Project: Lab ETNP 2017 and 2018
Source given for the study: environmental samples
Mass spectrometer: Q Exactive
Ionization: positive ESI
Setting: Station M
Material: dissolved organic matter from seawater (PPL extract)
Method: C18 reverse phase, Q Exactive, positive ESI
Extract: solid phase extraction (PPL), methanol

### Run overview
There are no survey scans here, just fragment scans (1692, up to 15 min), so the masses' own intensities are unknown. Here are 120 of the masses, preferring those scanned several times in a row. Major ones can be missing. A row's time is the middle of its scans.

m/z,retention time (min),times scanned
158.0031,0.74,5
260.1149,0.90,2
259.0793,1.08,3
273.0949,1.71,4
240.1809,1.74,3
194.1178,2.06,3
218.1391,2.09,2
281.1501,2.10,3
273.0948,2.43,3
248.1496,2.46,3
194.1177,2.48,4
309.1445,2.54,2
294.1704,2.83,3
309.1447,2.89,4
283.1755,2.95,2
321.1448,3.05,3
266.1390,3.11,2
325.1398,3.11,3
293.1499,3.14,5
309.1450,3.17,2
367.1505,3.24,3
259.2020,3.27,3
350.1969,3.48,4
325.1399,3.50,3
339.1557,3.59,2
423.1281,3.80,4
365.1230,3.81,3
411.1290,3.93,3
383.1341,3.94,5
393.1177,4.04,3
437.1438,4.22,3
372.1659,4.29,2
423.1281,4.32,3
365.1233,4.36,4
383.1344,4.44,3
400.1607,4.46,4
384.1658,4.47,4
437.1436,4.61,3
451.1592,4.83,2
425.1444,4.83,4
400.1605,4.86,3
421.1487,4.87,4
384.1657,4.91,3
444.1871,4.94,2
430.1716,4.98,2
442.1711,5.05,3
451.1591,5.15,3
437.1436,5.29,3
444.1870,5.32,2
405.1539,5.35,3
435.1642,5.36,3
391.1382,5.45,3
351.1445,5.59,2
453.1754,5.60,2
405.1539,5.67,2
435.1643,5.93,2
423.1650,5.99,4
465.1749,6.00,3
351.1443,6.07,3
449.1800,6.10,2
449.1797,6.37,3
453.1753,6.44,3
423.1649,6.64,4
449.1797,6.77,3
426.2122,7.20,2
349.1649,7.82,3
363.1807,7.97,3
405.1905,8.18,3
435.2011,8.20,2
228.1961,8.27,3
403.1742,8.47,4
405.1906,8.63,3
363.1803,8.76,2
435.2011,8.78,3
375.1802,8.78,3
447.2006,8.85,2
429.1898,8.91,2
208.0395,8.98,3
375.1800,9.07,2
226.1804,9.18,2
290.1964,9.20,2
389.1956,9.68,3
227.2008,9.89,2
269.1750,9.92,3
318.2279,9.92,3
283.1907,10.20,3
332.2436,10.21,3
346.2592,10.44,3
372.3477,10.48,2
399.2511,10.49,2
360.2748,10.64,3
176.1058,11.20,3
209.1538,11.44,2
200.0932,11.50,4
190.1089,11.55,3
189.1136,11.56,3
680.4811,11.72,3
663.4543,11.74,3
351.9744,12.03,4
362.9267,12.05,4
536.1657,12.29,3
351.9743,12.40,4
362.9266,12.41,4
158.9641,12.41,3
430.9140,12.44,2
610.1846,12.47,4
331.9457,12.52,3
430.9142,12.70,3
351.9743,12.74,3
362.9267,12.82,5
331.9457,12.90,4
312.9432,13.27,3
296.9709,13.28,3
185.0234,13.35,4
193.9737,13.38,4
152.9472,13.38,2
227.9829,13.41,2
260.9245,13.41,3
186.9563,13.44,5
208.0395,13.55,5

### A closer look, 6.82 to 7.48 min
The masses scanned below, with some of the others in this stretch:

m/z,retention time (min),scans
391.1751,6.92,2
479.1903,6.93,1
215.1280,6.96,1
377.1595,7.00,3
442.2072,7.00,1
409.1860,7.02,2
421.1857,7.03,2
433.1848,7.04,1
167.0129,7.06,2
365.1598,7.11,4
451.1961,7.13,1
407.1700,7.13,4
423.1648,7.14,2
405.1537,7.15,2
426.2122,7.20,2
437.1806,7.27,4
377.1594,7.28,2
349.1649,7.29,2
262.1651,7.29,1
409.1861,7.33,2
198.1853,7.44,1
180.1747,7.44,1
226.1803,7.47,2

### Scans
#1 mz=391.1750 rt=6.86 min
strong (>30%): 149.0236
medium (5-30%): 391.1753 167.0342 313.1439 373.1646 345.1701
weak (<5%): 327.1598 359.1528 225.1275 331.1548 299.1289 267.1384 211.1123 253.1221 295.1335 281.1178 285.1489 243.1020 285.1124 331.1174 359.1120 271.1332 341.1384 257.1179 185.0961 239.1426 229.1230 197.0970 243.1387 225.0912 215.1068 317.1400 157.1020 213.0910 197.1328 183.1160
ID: Likely formula C21H26O7 ([M+H]+, ion C21H27O7+). Estimated probability 0.74.
Peak assignments:
m/z 391.1753 C21H27O7+ precursor
m/z 373.1646 C21H25O6+
m/z 345.1701 C20H25O5+
m/z 331.1548 C19H23O5+
m/z 327.1598 C20H23O4+
m/z 313.1439 C19H21O4+
m/z 299.1289 C18H19O4+
m/z 267.1384 C18H19O2+
m/z 225.1275 C16H17O+
m/z 167.0342 C8H7O4+
m/z 149.0236 C8H5O3+
Chance of each structure for C21H26O7 [M+H]+:
Salvinorin B, COC(=O)C1CC(O)C(=O)C2C1(C)CCC1C(=O)OC(c3ccoc3)CC12C, p=0.24
C=C1CC23CC1(O)CCC2C12C=COC(O1)C(C)(C(=O)OC)C2C3C(=O)OC, p=0.10
CCOC(=O)C1CC(O)CC2C1C1CC3(OC(c4ccoc4)CC23C)C(=O)O1, p=0.06
something else, p=0.60

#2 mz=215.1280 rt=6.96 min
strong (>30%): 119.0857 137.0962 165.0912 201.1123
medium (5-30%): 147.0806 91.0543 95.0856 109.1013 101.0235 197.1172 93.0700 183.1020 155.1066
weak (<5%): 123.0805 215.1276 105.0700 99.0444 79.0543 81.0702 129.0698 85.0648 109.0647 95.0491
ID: Composition C11H19O4+; not identified further. Estimated probability 1.00.
Peak assignments:
m/z 215.1276 C11H19O4+ precursor
m/z 201.1123 C10H17O4+
m/z 197.1172 C11H17O3+
m/z 183.1020 C10H15O3+
m/z 165.0912 C10H13O2+
m/z 155.1066 C9H15O2+
m/z 147.0806 C10H11O+
m/z 137.0962 C9H13O+
m/z 123.0805 C8H11O+
m/z 119.0857 C9H11+
m/z 109.1013 C8H13+
m/z 101.0235 C4H5O3+
m/z 95.0856 C7H11+
m/z 93.0700 C7H9+
m/z 91.0543 C7H7+

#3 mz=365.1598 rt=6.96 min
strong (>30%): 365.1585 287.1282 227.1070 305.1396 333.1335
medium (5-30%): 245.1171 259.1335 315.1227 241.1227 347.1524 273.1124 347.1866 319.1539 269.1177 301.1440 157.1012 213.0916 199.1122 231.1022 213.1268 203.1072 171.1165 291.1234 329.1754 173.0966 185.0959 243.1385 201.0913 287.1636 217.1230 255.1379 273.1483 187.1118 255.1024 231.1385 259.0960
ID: Composition C19H25O7+; not identified further. Estimated probability 1.00.
Peak assignments:
m/z 365.1585 C19H25O7+ precursor
m/z 333.1335 C18H21O6+
m/z 319.1539 C18H23O5+
m/z 315.1227 C18H19O5+
m/z 305.1396 C17H21O5+
m/z 301.1440 C18H21O4+
m/z 291.1234 C16H19O5+
m/z 287.1636 C18H23O3+
m/z 287.1282 C17H19O4+
m/z 273.1483 C17H21O3+
m/z 273.1124 C16H17O4+
m/z 269.1177 C17H17O3+
m/z 259.1335 C16H19O3+
m/z 259.0960 C15H15O4+
m/z 255.1379 C17H19O2+
m/z 255.1024 C16H15O3+
m/z 245.1171 C15H17O3+
m/z 243.1385 C16H19O2+
m/z 241.1227 C16H17O2+
m/z 231.1385 C15H19O2+
m/z 231.1022 C14H15O3+
m/z 227.1070 C15H15O2+
m/z 217.1230 C14H17O2+
m/z 213.1268 C15H17O+
m/z 213.0916 C14H13O2+
m/z 203.1072 C13H15O2+
m/z 201.0913 C13H13O2+
m/z 199.1122 C14H15O+
m/z 187.1118 C13H15O+
m/z 185.0959 C13H13O+
m/z 173.0966 C12H13O+
m/z 171.1165 C13H15+
m/z 157.1012 C12H13+

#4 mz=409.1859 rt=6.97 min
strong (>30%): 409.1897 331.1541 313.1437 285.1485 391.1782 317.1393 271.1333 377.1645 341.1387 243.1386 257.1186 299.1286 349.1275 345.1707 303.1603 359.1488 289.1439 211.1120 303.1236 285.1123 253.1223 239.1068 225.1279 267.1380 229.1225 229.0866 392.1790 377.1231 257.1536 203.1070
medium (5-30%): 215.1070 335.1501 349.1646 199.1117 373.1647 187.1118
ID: Likely formula C21H28O8 ([M+H]+, ion C21H29O8+). Estimated probability 0.95.
Peak assignments:
m/z 409.1897 C21H29O8+ precursor
m/z 373.1647 C21H25O6+
m/z 359.1488 C20H23O6+
m/z 349.1646 C19H25O6+
m/z 349.1275 C18H21O7+
m/z 345.1707 C20H25O5+
m/z 341.1387 C20H21O5+
m/z 335.1501 C18H23O6+
m/z 331.1541 C19H23O5+
m/z 317.1393 C18H21O5+
m/z 313.1437 C19H21O4+
m/z 303.1603 C18H23O4+
m/z 303.1236 C17H19O5+
m/z 299.1286 C18H19O4+
m/z 289.1439 C17H21O4+
m/z 285.1485 C18H21O3+
m/z 271.1333 C17H19O3+
m/z 267.1380 C18H19O2+
m/z 257.1536 C17H21O2+
m/z 257.1186 C16H17O3+
m/z 243.1386 C16H19O2+
m/z 229.1225 C15H17O2+
m/z 229.0866 C14H13O3+
m/z 225.1279 C16H17O+
m/z 215.1070 C14H15O2+
m/z 211.1120 C15H15O+
m/z 203.1070 C13H15O2+
m/z 199.1117 C14H15O+
m/z 187.1118 C13H15O+

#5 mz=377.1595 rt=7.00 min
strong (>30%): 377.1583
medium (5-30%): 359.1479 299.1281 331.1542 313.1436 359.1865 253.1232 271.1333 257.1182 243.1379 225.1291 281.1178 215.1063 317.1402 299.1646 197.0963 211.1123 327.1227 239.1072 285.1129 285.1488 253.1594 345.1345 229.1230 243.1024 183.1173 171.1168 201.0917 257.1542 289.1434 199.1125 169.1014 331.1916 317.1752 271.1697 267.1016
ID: Composition C20H25O7+; not identified further. Estimated probability 1.00.
Peak assignments:
m/z 377.1583 C20H25O7+ precursor
m/z 345.1345 C19H21O6+
m/z 331.1542 C19H23O5+
m/z 327.1227 C19H19O5+
m/z 313.1436 C19H21O4+
m/z 299.1646 C19H23O3+
m/z 299.1281 C18H19O4+
m/z 289.1434 C17H21O4+
m/z 285.1488 C18H21O3+
m/z 285.1129 C17H17O4+
m/z 281.1178 C18H17O3+
m/z 271.1697 C18H23O2+
m/z 271.1333 C17H19O3+
m/z 267.1016 C17H15O3+
m/z 257.1542 C17H21O2+
m/z 257.1182 C16H17O3+
m/z 253.1594 C18H21O+
m/z 253.1232 C17H17O2+
m/z 243.1379 C16H19O2+
m/z 243.1024 C15H15O3+
m/z 239.1072 C16H15O2+
m/z 229.1230 C15H17O2+
m/z 215.1063 C14H15O2+
m/z 211.1123 C15H15O+
m/z 201.0917 C13H13O2+
m/z 199.1125 C14H15O+
m/z 197.0963 C14H13O+
m/z 183.1173 C14H15+
m/z 171.1168 C13H15+
m/z 169.1014 C13H13+

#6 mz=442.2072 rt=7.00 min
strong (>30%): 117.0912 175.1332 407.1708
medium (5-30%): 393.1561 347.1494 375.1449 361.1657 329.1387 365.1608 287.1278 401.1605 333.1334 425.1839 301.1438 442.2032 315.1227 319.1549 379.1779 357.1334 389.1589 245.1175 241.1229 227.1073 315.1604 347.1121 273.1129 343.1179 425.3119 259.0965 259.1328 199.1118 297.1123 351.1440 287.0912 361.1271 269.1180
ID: Likely formula C21H28O9 ([M+NH4]+, ion C21H32NO9+). Estimated probability 0.93.
Peak assignments:
m/z 442.2032 C21H32NO9+ precursor
m/z 407.1708 C21H27O8+
m/z 393.1561 C20H25O8+
m/z 389.1589 C21H25O7+
m/z 375.1449 C20H23O7+
m/z 365.1608 C19H25O7+
m/z 361.1657 C20H25O6+
m/z 357.1334 C20H21O6+
m/z 351.1440 C18H23O7+
m/z 347.1494 C19H23O6+
m/z 347.1121 C18H19O7+
m/z 343.1179 C19H19O6+
m/z 333.1334 C18H21O6+
m/z 329.1387 C19H21O5+
m/z 319.1549 C18H23O5+
m/z 315.1604 C19H23O4+
m/z 315.1227 C18H19O5+
m/z 301.1438 C18H21O4+
m/z 297.1123 C18H17O4+
m/z 259.1328 C16H19O3+
m/z 245.1175 C15H17O3+
m/z 241.1229 C16H17O2+
m/z 227.1073 C15H15O2+
m/z 199.1118 C14H15O+
m/z 175.1332 C9H19O3+
m/z 117.0912 C6H13O2+

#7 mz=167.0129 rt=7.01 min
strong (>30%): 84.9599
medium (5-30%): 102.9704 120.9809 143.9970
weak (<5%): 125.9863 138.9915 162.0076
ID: Reads as inorganic or metal-containing ion. Estimated probability 0.80.

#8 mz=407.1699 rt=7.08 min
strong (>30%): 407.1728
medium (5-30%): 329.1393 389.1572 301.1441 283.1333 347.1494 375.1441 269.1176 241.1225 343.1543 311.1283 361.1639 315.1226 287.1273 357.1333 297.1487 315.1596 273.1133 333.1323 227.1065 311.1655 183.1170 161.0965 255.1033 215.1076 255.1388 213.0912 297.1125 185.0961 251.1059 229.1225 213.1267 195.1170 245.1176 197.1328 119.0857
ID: Likely formula C21H26O8 ([M+H]+, ion C21H27O8+). Estimated probability 0.91.
Peak assignments:
m/z 407.1728 C21H27O8+ precursor
m/z 375.1441 C20H23O7+
m/z 361.1639 C20H25O6+
m/z 357.1333 C20H21O6+
m/z 347.1494 C19H23O6+
m/z 343.1543 C20H23O5+
m/z 329.1393 C19H21O5+
m/z 315.1596 C19H23O4+
m/z 315.1226 C18H19O5+
m/z 311.1655 C20H23O3+
m/z 311.1283 C19H19O4+
m/z 301.1441 C18H21O4+
m/z 297.1487 C19H21O3+
m/z 297.1125 C18H17O4+
m/z 287.1273 C17H19O4+
m/z 283.1333 C18H19O3+
m/z 273.1133 C16H17O4+
m/z 269.1176 C17H17O3+
m/z 255.1388 C17H19O2+
m/z 245.1176 C15H17O3+
m/z 241.1225 C16H17O2+
m/z 229.1225 C15H17O2+
m/z 227.1065 C15H15O2+
m/z 215.1076 C14H15O2+
m/z 213.1267 C15H17O+
m/z 213.0912 C14H13O2+
m/z 197.1328 C15H17+
m/z 195.1170 C15H15+
m/z 185.0961 C13H13O+
m/z 183.1170 C14H15+
m/z 161.0965 C11H13O+
m/z 119.0857 C9H11+

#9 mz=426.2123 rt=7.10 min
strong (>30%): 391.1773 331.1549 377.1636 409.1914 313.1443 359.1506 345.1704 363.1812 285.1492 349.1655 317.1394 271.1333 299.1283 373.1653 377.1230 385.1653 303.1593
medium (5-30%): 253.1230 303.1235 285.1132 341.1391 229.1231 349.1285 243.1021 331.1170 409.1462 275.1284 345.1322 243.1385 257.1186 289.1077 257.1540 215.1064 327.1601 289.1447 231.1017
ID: Likely formula C21H28O8 ([M+NH4]+, ion C21H32NO8+). Estimated probability 0.97.
Peak assignments:
m/z 373.1653 C21H25O6+
m/z 363.1812 C20H27O6+
m/z 359.1506 C20H23O6+
m/z 349.1655 C19H25O6+
m/z 349.1285 C18H21O7+
m/z 345.1704 C20H25O5+
m/z 341.1391 C20H21O5+
m/z 331.1549 C19H23O5+
m/z 331.1170 C18H19O6+
m/z 327.1601 C20H23O4+
m/z 317.1394 C18H21O5+
m/z 313.1443 C19H21O4+
m/z 303.1593 C18H23O4+
m/z 299.1283 C18H19O4+
m/z 289.1447 C17H21O4+
m/z 285.1492 C18H21O3+
m/z 275.1284 C16H19O4+
m/z 257.1540 C17H21O2+
m/z 243.1385 C16H19O2+
m/z 231.1017 C14H15O3+
m/z 229.1231 C15H17O2+
m/z 215.1064 C14H15O2+

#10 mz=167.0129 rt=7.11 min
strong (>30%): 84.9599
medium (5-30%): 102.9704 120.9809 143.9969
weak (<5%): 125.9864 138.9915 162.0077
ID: Reads as inorganic or metal-containing ion. Estimated probability 0.80.

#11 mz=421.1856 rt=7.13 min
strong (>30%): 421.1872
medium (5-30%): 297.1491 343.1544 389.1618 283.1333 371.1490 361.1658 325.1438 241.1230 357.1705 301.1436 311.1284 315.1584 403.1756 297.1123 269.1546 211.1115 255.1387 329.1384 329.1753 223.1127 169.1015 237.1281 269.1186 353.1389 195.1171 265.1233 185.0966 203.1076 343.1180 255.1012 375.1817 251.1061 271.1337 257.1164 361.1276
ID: Likely formula C22H28O8 ([M+H]+, ion C22H29O8+). Estimated probability 0.88.
Peak assignments:
m/z 421.1872 C22H29O8+ precursor
m/z 403.1756 C22H27O7+
m/z 375.1817 C21H27O6+
m/z 371.1490 C21H23O6+
m/z 361.1658 C20H25O6+
m/z 361.1276 C19H21O7+
m/z 357.1705 C21H25O5+
m/z 353.1389 C21H21O5+
m/z 343.1544 C20H23O5+
m/z 343.1180 C19H19O6+
m/z 329.1753 C20H25O4+
m/z 329.1384 C19H21O5+
m/z 325.1438 C20H21O4+
m/z 315.1584 C19H23O4+
m/z 311.1284 C19H19O4+
m/z 301.1436 C18H21O4+
m/z 297.1491 C19H21O3+
m/z 283.1333 C18H19O3+
m/z 271.1337 C17H19O3+
m/z 269.1546 C18H21O2+
m/z 269.1186 C17H17O3+
m/z 255.1387 C17H19O2+
m/z 255.1012 C16H15O3+
m/z 241.1230 C16H17O2+
m/z 237.1281 C17H17O+
m/z 223.1127 C16H15O+
m/z 211.1115 C15H15O+
m/z 203.1076 C13H15O2+
m/z 195.1171 C15H15+
m/z 185.0966 C13H13O+
m/z 169.1015 C13H13+

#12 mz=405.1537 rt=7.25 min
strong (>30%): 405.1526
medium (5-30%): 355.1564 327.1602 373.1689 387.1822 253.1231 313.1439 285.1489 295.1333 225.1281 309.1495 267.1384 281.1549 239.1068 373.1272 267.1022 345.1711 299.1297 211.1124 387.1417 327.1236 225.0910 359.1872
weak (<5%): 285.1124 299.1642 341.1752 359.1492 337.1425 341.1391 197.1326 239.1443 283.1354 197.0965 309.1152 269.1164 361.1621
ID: Best ion formula, uncertain: C21H25O8+. Possibly formed in the source. Estimated probability 0.85.
Peak assignments:
m/z 405.1526 C21H25O8+ precursor
m/z 359.1492 C20H23O6+
m/z 341.1391 C20H21O5+
m/z 327.1602 C20H23O4+
m/z 327.1236 C19H19O5+
m/z 313.1439 C19H21O4+
m/z 309.1495 C20H21O3+
m/z 299.1642 C19H23O3+
m/z 295.1333 C19H19O3+
m/z 285.1489 C18H21O3+
m/z 285.1124 C17H17O4+
m/z 281.1549 C19H21O2+
m/z 267.1384 C18H19O2+
m/z 267.1022 C17H15O3+
m/z 253.1231 C17H17O2+
m/z 239.1443 C17H19O+
m/z 239.1068 C16H15O2+
m/z 225.1281 C16H17O+
m/z 225.0910 C15H13O2+
m/z 211.1124 C15H15O+
m/z 197.1326 C15H17+
m/z 197.0965 C14H13O+

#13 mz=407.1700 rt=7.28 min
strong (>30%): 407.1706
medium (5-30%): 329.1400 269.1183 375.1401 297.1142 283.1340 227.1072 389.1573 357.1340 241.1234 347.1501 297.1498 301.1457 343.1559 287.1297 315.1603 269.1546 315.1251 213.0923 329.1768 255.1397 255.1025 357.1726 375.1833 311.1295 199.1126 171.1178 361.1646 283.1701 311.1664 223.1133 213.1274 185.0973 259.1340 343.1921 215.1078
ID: Composition C21H27O8+; not identified further. Estimated probability 1.00.
Peak assignments:
m/z 407.1706 C21H27O8+ precursor
m/z 361.1646 C20H25O6+
m/z 357.1340 C20H21O6+
m/z 347.1501 C19H23O6+
m/z 315.1603 C19H23O4+
m/z 297.1498 C19H21O3+
m/z 283.1701 C19H23O2+
m/z 283.1340 C18H19O3+
m/z 269.1546 C18H21O2+
m/z 269.1183 C17H17O3+
m/z 259.1340 C16H19O3+
m/z 255.1025 C16H15O3+
m/z 241.1234 C16H17O2+
m/z 227.1072 C15H15O2+
m/z 215.1078 C14H15O2+
m/z 213.1274 C15H17O+
m/z 199.1126 C14H15O+
m/z 185.0973 C13H13O+
m/z 171.1178 C13H15+

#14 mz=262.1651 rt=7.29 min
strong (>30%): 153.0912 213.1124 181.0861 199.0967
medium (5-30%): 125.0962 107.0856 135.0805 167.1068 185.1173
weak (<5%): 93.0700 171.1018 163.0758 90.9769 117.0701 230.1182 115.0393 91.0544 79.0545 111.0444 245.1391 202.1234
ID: Likely formula C12H20O5 ([M+NH4]+, ion C12H24NO5+). Estimated probability 0.99.
Peak assignments:
m/z 213.1124 C11H17O4+
m/z 199.0967 C10H15O4+
m/z 185.1173 C10H17O3+
m/z 181.0861 C10H13O3+
m/z 167.1068 C10H15O2+
m/z 153.0912 C9H13O2+
m/z 135.0805 C9H11O+
m/z 125.0962 C8H13O+
m/z 107.0856 C8H11+
m/z 93.0700 C7H9+
Chance of each structure for C12H20O5 [M+NH4]+:
dimethyl 4-oxodecanedioate, COC(=O)CCCCCC(=O)CCC(=O)OC, p=0.42
dimethyl 5-oxodecanedioate, COC(=O)CCCCC(=O)CCCC(=O)OC, p=0.04
something else, p=0.54

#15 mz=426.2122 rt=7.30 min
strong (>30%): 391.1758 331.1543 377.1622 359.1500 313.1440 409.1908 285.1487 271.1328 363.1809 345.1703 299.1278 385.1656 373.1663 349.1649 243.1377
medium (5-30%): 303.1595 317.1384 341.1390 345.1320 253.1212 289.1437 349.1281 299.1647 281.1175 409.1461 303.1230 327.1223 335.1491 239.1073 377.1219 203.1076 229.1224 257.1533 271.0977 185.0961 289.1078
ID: Likely formula C21H28O8 ([M+NH4]+, ion C21H32NO8+). Estimated probability 0.95.
Peak assignments:
m/z 391.1758 C21H27O7+
m/z 373.1663 C21H25O6+
m/z 363.1809 C20H27O6+
m/z 359.1500 C20H23O6+
m/z 349.1649 C19H25O6+
m/z 349.1281 C18H21O7+
m/z 345.1703 C20H25O5+
m/z 341.1390 C20H21O5+
m/z 335.1491 C18H23O6+
m/z 331.1543 C19H23O5+
m/z 327.1223 C19H19O5+
m/z 317.1384 C18H21O5+
m/z 313.1440 C19H21O4+
m/z 303.1595 C18H23O4+
m/z 299.1647 C19H23O3+
m/z 299.1278 C18H19O4+
m/z 289.1437 C17H21O4+
m/z 285.1487 C18H21O3+
m/z 281.1175 C18H17O3+
m/z 257.1533 C17H21O2+
m/z 243.1377 C16H19O2+
m/z 229.1224 C15H17O2+
m/z 203.1076 C13H15O2+
m/z 185.0961 C13H13O+

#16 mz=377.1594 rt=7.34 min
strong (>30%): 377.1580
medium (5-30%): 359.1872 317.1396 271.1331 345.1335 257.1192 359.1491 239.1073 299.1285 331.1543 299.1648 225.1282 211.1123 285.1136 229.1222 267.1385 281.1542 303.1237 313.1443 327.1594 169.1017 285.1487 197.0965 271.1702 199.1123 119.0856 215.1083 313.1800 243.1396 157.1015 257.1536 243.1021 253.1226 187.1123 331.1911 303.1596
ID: Composition C20H25O7+; not identified further. Possibly formed in the source. Estimated probability 1.00.
Peak assignments:
m/z 377.1580 C20H25O7+ precursor
m/z 359.1491 C20H23O6+
m/z 345.1335 C19H21O6+
m/z 331.1543 C19H23O5+
m/z 317.1396 C18H21O5+
m/z 313.1443 C19H21O4+
m/z 303.1596 C18H23O4+
m/z 303.1237 C17H19O5+
m/z 299.1648 C19H23O3+
m/z 299.1285 C18H19O4+
m/z 285.1487 C18H21O3+
m/z 285.1136 C17H17O4+
m/z 281.1542 C19H21O2+
m/z 271.1702 C18H23O2+
m/z 271.1331 C17H19O3+
m/z 267.1385 C18H19O2+
m/z 257.1536 C17H21O2+
m/z 253.1226 C17H17O2+
m/z 243.1021 C15H15O3+
m/z 239.1073 C16H15O2+
m/z 229.1222 C15H17O2+
m/z 225.1282 C16H17O+
m/z 211.1123 C15H15O+
m/z 199.1123 C14H15O+
m/z 197.0965 C14H13O+
m/z 187.1123 C13H15O+
m/z 169.1017 C13H13+
m/z 157.1015 C12H13+
m/z 119.0856 C9H11+

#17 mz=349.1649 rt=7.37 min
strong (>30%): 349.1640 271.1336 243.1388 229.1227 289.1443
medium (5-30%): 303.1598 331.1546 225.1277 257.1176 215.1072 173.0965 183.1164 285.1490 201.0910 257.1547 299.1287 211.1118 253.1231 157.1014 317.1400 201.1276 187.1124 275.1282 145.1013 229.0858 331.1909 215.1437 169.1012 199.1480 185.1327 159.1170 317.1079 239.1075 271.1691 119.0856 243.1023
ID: Composition C19H25O6+; not identified further. Estimated probability 1.00.
Peak assignments:
m/z 349.1640 C19H25O6+ precursor
m/z 331.1546 C19H23O5+
m/z 303.1598 C18H23O4+
m/z 299.1287 C18H19O4+
m/z 289.1443 C17H21O4+
m/z 285.1490 C18H21O3+
m/z 275.1282 C16H19O4+
m/z 271.1691 C18H23O2+
m/z 271.1336 C17H19O3+
m/z 257.1547 C17H21O2+
m/z 257.1176 C16H17O3+
m/z 253.1231 C17H17O2+
m/z 243.1388 C16H19O2+
m/z 243.1023 C15H15O3+
m/z 239.1075 C16H15O2+
m/z 229.1227 C15H17O2+
m/z 229.0858 C14H13O3+
m/z 225.1277 C16H17O+
m/z 215.1437 C15H19O+
m/z 215.1072 C14H15O2+
m/z 211.1118 C15H15O+
m/z 201.1276 C14H17O+
m/z 201.0910 C13H13O2+
m/z 199.1480 C15H19+
m/z 187.1124 C13H15O+
m/z 185.1327 C14H17+
m/z 183.1164 C14H15+
m/z 173.0965 C12H13O+
m/z 169.1012 C13H13+
m/z 159.1170 C12H15+
m/z 157.1014 C12H13+
m/z 145.1013 C11H13+
m/z 119.0856 C9H11+

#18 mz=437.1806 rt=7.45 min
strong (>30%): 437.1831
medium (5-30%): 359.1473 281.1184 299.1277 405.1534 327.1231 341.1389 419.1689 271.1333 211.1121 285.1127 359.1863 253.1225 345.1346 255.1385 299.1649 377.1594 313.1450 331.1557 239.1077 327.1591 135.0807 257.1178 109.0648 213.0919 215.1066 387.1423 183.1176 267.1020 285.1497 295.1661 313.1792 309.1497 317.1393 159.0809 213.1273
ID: Likely formula C22H28O9 ([M+H]+, ion C22H29O9+). Estimated probability 0.86.
Peak assignments:
m/z 437.1831 C22H29O9+ precursor
m/z 377.1594 C20H25O7+
m/z 359.1863 C21H27O5+
m/z 345.1346 C19H21O6+
m/z 341.1389 C20H21O5+
m/z 327.1591 C20H23O4+
m/z 327.1231 C19H19O5+
m/z 317.1393 C18H21O5+
m/z 313.1792 C20H25O3+
m/z 313.1450 C19H21O4+
m/z 309.1497 C20H21O3+
m/z 299.1649 C19H23O3+
m/z 299.1277 C18H19O4+
m/z 285.1497 C18H21O3+
m/z 285.1127 C17H17O4+
m/z 271.1333 C17H19O3+
m/z 257.1178 C16H17O3+
m/z 255.1385 C17H19O2+
m/z 253.1225 C17H17O2+
m/z 239.1077 C16H15O2+
m/z 215.1066 C14H15O2+
m/z 213.1273 C15H17O+
m/z 213.0919 C14H13O2+
m/z 211.1121 C15H15O+
m/z 183.1176 C14H15+
m/z 159.0809 C11H11O+
m/z 135.0807 C9H11O+
m/z 109.0648 C7H9O+

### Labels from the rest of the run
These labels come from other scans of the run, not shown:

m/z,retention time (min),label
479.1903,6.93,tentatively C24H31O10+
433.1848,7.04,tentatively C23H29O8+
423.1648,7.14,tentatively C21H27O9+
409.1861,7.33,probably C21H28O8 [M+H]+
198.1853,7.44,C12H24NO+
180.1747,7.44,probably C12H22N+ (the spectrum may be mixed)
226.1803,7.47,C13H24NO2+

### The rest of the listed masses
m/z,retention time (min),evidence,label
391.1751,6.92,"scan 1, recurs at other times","probably C21H26O7 [M+H]+ (perhaps background, or a peak's tail)"
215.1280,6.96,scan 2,C11H19O4+
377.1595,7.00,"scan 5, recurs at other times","C20H25O7+ (perhaps background, or a peak's tail)"
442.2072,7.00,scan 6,probably C21H28O9 [M+NH4]+
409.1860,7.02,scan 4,probably C21H28O8 [M+H]+
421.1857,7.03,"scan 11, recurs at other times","probably C22H28O8 [M+H]+ (perhaps background, or a peak's tail)"
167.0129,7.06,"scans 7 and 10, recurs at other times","probably an inorganic or metal-containing ion (perhaps background, or a peak's tail)"
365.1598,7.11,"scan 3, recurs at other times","C19H25O7+ (perhaps background, or a peak's tail)"
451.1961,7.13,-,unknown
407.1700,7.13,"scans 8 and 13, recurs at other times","probably C21H26O8 [M+H]+ (perhaps background, or a peak's tail)"
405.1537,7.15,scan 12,tentatively C21H25O8+
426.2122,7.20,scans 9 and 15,probably C21H28O8 [M+NH4]+
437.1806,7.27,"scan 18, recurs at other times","probably C22H28O9 [M+H]+ (perhaps background, or a peak's tail)"
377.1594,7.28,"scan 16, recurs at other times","C20H25O7+ (perhaps background, or a peak's tail)"
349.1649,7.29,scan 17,C19H25O6+
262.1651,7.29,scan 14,probably C12H20O5 [M+NH4]+